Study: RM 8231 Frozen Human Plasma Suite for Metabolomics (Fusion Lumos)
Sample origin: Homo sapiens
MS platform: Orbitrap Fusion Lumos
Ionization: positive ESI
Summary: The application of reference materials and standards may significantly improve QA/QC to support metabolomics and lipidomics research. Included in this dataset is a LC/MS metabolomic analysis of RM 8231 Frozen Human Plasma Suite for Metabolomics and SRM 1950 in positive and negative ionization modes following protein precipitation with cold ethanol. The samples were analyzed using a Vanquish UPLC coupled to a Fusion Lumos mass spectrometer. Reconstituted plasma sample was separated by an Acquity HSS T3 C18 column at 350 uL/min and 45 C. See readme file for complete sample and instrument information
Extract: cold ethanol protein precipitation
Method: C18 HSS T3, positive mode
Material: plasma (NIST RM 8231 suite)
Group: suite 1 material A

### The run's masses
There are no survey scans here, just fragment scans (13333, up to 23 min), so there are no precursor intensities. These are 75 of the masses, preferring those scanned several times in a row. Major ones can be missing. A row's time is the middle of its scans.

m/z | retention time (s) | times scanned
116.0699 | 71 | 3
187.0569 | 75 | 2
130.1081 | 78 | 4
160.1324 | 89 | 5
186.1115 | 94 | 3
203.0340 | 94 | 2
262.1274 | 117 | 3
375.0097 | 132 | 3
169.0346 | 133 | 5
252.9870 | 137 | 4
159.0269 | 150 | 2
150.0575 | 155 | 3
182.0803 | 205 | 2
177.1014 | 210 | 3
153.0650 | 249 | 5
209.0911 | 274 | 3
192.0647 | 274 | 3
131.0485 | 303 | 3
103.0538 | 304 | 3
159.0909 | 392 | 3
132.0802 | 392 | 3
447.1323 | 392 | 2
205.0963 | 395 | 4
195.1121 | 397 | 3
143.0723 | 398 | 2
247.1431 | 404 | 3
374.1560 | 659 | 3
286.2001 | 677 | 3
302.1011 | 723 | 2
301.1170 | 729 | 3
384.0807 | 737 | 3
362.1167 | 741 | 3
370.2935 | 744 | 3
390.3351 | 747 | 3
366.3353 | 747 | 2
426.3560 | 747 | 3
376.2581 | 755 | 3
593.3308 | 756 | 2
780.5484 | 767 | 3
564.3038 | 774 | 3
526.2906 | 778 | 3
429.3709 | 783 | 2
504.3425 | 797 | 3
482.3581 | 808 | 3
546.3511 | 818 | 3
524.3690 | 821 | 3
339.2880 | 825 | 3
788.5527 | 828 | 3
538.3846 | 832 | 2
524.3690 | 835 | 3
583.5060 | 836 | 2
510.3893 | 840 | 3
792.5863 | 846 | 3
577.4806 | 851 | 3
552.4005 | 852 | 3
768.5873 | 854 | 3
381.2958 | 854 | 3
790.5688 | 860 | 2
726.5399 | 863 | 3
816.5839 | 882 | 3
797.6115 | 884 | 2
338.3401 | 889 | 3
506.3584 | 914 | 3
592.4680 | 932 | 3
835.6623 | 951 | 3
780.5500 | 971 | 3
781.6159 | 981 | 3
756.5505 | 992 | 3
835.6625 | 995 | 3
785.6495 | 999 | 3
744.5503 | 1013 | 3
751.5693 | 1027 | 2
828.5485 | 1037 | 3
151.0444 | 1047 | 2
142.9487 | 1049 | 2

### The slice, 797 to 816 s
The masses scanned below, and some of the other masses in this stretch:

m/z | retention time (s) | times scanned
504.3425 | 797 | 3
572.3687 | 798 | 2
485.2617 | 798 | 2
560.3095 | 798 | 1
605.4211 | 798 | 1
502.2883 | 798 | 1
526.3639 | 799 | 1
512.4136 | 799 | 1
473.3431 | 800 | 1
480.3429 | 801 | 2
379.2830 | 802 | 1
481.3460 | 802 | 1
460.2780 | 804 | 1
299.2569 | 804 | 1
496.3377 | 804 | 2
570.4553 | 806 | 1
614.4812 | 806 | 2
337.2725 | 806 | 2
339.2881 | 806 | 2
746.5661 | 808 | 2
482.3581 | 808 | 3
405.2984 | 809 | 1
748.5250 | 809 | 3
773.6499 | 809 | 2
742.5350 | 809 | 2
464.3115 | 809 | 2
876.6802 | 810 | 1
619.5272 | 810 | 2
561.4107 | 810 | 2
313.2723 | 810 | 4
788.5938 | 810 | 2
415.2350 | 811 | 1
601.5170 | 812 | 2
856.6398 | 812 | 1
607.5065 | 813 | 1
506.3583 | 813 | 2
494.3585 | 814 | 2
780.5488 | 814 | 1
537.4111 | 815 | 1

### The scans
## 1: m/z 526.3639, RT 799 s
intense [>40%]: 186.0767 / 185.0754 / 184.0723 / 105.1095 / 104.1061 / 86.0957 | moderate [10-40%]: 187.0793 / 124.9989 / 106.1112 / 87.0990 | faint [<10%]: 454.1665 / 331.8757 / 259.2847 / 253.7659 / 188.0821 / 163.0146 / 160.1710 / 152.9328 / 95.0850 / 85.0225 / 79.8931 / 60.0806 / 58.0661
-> By mass alone: 104.1061 C5H14NO+, 95.0850 C7H11+, 86.0957 C5H12N+, 60.0806 C3H10N+. Often a marker: 104.1061 (choline); isomers are possible.

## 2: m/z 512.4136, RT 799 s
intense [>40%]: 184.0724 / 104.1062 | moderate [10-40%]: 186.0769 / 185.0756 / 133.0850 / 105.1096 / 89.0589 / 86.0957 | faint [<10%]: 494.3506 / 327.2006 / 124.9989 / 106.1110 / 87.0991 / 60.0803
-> By mass alone: 133.0850 C6H13O3+, 104.1062 C5H14NO+, 89.0589 C4H9O2+, 86.0957 C5H12N+, 60.0803 C3H10N+. Often a marker: 104.1062 (choline), 89.0589 (polyethylene glycol unit); isomers are possible.

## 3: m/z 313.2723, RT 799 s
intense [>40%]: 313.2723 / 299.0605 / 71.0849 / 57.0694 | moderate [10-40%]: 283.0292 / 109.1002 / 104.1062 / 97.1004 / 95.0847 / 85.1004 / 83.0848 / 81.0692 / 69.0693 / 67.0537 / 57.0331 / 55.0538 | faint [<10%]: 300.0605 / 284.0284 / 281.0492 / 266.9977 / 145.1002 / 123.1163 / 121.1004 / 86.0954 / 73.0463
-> Tentatively the lipid MG 16:0 (C19H38O4, [M+H-H2O]+). (p = 0.62).
Fragment ions: 55.0538 C4H7+; 57.0331 C3H5O+; 57.0694 C4H9+; 67.0537 C5H7+; 69.0693 C5H9+; 71.0849 C5H11+; 81.0692 C6H9+; 83.0848 C6H11+; 85.1004 C6H13+; 95.0847 C7H11+; 97.1004 C7H13+; 109.1002 C8H13+; 121.1004 C9H13+; 123.1163 C9H15+; 145.1002 C11H13+; 313.2723 C19H37O3+ (precursor)

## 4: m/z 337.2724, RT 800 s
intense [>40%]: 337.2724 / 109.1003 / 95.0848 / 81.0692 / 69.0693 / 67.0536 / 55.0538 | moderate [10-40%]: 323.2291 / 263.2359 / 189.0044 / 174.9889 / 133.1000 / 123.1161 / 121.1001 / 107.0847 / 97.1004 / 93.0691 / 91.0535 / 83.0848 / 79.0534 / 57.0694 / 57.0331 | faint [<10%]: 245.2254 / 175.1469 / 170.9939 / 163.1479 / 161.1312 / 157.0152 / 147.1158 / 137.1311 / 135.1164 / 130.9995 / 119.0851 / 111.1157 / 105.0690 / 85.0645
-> Tentatively the lipid MG 18:2 (C21H38O4, [M+H-H2O]+). (p = 0.70).
Fragment ions: 55.0538 C4H7+; 57.0331 C3H5O+; 57.0694 C4H9+; 67.0536 C5H7+; 69.0693 C5H9+; 79.0534 C6H7+; 81.0692 C6H9+; 83.0848 C6H11+; 85.0645 C5H9O+; 91.0535 C7H7+; 93.0691 C7H9+; 95.0848 C7H11+; 97.1004 C7H13+; 105.0690 C8H9+; 107.0847 C8H11+; 109.1003 C8H13+; 111.1157 C8H15+; 119.0851 C9H11+; 121.1001 C9H13+; 123.1161 C9H15+; 133.1000 C10H13+; 135.1164 C10H15+; 137.1311 C10H17+; 147.1158 C11H15+; 161.1312 C12H17+; 163.1479 C12H19+; 175.1469 C13H19+; 245.2254 C18H29+ (loss of C3H8O3); 263.2359 C18H31O+ (loss of C3H6O2); 337.2724 C21H37O3+ (precursor)

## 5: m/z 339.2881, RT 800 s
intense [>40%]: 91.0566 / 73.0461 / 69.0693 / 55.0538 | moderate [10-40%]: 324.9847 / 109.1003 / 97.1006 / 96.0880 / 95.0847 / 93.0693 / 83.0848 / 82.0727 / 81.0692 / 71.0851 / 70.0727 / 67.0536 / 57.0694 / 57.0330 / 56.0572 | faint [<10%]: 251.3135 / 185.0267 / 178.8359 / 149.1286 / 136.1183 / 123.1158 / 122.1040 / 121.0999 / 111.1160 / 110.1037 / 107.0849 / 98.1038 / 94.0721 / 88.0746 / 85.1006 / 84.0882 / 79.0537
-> Composition C21H39O3+; not identified further. (p = 1.00). Likely class: Glycerolipids.
Fragment ions: 55.0538 C4H7+; 57.0330 C3H5O+; 57.0694 C4H9+; 67.0536 C5H7+; 69.0693 C5H9+; 71.0851 C5H11+; 79.0537 C6H7+; 81.0692 C6H9+; 83.0848 C6H11+; 85.1006 C6H13+; 93.0693 C7H9+; 95.0847 C7H11+; 97.1006 C7H13+; 107.0849 C8H11+; 109.1003 C8H13+; 111.1160 C8H15+; 121.0999 C9H13+; 123.1158 C9H15+

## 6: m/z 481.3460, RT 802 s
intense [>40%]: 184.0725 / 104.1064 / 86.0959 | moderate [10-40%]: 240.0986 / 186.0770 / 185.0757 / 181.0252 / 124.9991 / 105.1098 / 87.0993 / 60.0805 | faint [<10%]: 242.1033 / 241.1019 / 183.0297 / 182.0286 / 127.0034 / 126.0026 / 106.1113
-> Composition C24H51NO6P+; not identified further. The selected precursor is its M+1 isotope peak. (p = 0.96)

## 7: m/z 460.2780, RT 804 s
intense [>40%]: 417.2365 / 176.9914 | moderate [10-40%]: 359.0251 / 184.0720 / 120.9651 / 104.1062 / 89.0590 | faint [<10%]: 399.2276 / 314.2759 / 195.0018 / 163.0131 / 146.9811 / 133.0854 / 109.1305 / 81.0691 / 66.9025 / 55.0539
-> Composition C21H44NNaO6P+; not identified further.

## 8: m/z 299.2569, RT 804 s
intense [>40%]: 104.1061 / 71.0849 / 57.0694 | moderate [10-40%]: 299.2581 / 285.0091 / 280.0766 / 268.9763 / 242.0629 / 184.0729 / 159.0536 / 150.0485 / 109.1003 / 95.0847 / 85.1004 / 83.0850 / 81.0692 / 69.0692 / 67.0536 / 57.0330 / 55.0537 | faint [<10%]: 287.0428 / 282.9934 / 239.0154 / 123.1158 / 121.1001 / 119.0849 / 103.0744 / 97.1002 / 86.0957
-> Composition C18H35O3+; not identified further. (p = 0.99).
Fragment ions: 55.0537 C4H7+; 57.0330 C3H5O+; 57.0694 C4H9+; 67.0536 C5H7+; 69.0692 C5H9+; 71.0849 C5H11+; 81.0692 C6H9+; 83.0850 C6H11+; 85.1004 C6H13+; 95.0847 C7H11+; 97.1002 C7H13+; 103.0744 C5H11O2+; 109.1003 C8H13+; 119.0849 C9H11+; 121.1001 C9H13+; 123.1158 C9H15+; 299.2581 C18H35O3+ (precursor)

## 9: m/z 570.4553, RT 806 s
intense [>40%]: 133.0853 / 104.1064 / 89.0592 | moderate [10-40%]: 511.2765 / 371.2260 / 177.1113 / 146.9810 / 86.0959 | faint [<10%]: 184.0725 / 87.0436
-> Composition C29H64NO9+; not identified further. (p = 0.97).
Fragment ions: 87.0436 C4H7O2+; 89.0592 C4H9O2+; 133.0853 C6H13O3+; 177.1113 C8H17O4+; 371.2260 C16H35O9+

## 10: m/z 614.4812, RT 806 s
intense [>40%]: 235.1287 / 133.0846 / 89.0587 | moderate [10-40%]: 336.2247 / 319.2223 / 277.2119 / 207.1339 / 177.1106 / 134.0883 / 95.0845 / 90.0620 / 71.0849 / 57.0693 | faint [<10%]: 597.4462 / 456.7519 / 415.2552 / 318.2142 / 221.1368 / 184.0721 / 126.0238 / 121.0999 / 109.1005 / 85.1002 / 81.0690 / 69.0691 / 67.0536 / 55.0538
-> Likely formula C31H64O10 ([M+NH4]+, ion C31H68NO10+). (p = 0.74).
Structure candidates for C31H64O10 [M+NH4]+, most likely first: CCCCCCCCCCCCCOCCOCCOCCOCCOCCOCCOCCOCCOCCO, p=22%; none of these, p=78%
Fragment ions: 55.0538 C4H7+; 57.0693 C4H9+; 67.0536 C5H7+; 69.0691 C5H9+; 71.0849 C5H11+; 81.0690 C6H9+; 85.1002 C6H13+; 89.0587 C4H9O2+; 95.0845 C7H11+; 109.1005 C8H13+; 121.0999 C9H13+; 133.0846 C6H13O3+; 177.1106 C8H17O4+; 221.1368 C10H21O5+

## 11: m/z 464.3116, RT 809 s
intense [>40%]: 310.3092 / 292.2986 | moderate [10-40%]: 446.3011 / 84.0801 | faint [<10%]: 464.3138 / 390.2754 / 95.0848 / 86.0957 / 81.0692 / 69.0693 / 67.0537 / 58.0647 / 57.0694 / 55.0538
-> Likely formula C23H46NO6P ([M+H]+, ion C23H47NO6P+). (p = 0.96).
Structure candidates for C23H46NO6P [M+H]+, most likely first: CCCCCC=CCC=CCCCCCCCCNCCOP(=O)(O)OCC(O)CO (in silico), p=13%; none of these, p=87%
Fragment ions: 55.0538 C4H7+; 57.0694 C4H9+; 58.0647 C3H8N+; 67.0537 C5H7+; 69.0693 C5H9+; 81.0692 C6H9+; 84.0801 C5H10N+; 86.0957 C5H12N+; 95.0848 C7H11+; 292.2986 C20H38N+; 446.3011 C23H45NO5P+ (loss of H2O); 464.3138 C23H47NO6P+ (precursor)

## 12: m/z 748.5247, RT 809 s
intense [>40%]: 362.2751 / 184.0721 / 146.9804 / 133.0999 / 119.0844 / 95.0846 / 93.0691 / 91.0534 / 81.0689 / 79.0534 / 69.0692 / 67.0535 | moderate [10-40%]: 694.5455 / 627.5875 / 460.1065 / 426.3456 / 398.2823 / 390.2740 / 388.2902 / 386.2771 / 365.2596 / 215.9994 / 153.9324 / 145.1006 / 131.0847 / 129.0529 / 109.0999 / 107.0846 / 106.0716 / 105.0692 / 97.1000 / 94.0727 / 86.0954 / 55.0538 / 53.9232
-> Ion formula probably C43H75NO7P+. (p = 0.80). Likely class: Glycerophospholipids.
Fragment ions: 55.0538 C4H7+; 67.0535 C5H7+; 69.0692 C5H9+; 79.0534 C6H7+; 81.0689 C6H9+; 86.0954 C5H12N+; 91.0534 C7H7+; 93.0691 C7H9+; 95.0846 C7H11+; 97.1000 C7H13+; 105.0692 C8H9+; 107.0846 C8H11+; 109.0999 C8H13+; 119.0844 C9H11+; 129.0529 C6H9O3+; 131.0847 C10H11+; 133.0999 C10H13+; 145.1006 C11H13+; 184.0721 C5H15NO4P+; 390.2740 C20H41NO4P+; 398.2823 C29H36N+

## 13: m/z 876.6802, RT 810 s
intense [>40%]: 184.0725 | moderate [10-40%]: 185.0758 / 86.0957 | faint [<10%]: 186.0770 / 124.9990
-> [M+H]+ of PC O-44:6, C52H94NO7P. (p = 0.98).
Fragment ions: 86.0957 C5H12N+; 124.9990 C2H6O4P+; 184.0725 C5H15NO4P+

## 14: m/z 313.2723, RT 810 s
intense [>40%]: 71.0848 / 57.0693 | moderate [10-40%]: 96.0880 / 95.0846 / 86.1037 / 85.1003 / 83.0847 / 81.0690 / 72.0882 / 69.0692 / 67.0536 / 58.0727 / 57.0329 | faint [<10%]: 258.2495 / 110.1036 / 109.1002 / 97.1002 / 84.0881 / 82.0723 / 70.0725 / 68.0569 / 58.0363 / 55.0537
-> Tentatively the lipid MG 16:0 (C19H38O4, [M+H-H2O]+). (p = 0.50).
Fragment ions: 55.0537 C4H7+; 57.0329 C3H5O+; 57.0693 C4H9+; 67.0536 C5H7+; 69.0692 C5H9+; 71.0848 C5H11+; 81.0690 C6H9+; 83.0847 C6H11+; 85.1003 C6H13+; 95.0846 C7H11+; 97.1002 C7H13+; 109.1002 C8H13+

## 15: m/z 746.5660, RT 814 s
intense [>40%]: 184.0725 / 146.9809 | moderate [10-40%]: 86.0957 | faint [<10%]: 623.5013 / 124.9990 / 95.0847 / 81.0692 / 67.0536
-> Likely formula C41H80NO8P ([M+H]+, ion C41H81NO8P+). (p = 1.00).
Fragment ions: 67.0536 C5H7+; 81.0692 C6H9+; 86.0957 C5H12N+; 95.0847 C7H11+; 124.9990 C2H6O4P+; 184.0725 C5H15NO4P+

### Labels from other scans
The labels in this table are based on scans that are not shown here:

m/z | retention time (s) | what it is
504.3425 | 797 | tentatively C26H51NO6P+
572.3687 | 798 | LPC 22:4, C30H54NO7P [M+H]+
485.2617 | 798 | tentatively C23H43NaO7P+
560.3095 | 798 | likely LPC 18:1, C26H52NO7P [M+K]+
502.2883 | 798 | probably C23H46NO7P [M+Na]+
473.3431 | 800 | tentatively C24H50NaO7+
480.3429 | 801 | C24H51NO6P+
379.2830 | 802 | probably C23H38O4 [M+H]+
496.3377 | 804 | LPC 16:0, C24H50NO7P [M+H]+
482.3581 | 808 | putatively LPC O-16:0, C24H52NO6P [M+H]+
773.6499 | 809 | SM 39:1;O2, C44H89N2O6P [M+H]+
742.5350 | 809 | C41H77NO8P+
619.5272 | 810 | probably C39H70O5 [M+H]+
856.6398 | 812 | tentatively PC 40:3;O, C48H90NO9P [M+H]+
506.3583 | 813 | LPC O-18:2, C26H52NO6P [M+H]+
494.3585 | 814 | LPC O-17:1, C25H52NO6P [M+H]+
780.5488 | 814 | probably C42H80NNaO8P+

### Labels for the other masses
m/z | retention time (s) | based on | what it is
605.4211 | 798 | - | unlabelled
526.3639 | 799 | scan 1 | unlabelled
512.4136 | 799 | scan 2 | unlabelled
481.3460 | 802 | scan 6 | perhaps an isotope peak of C24H51NO6P+
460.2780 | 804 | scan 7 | probably C21H44NNaO6P+
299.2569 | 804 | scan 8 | C18H35O3+
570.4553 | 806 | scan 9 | C29H64NO9+
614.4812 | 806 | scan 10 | probably C31H64O10 [M+NH4]+
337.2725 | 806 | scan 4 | tentatively MG 18:2, C21H38O4 [M+H-H2O]+
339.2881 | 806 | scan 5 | C21H39O3+
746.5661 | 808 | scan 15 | probably C41H80NO8P [M+H]+
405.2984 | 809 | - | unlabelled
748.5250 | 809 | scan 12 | tentatively C43H75NO7P+
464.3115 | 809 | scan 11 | probably C23H46NO6P [M+H]+
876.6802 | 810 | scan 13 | PC O-44:6, C52H94NO7P [M+H]+
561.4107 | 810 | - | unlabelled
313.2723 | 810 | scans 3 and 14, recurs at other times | tentatively MG 16:0, C19H38O4 [M+H-H2O]+ (perhaps background, or a peak's tail)
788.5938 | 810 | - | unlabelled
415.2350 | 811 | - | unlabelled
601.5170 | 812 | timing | probably [M+H-H2O]+ of the molecule that gives 619.5272 (C39H70O5)
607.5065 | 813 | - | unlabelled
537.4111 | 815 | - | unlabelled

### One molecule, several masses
- At 810 s, 2 masses probably come from one molecule, C39H70O5: 619.5272 [M+H]+ and 601.5170 [M+H-H2O]+.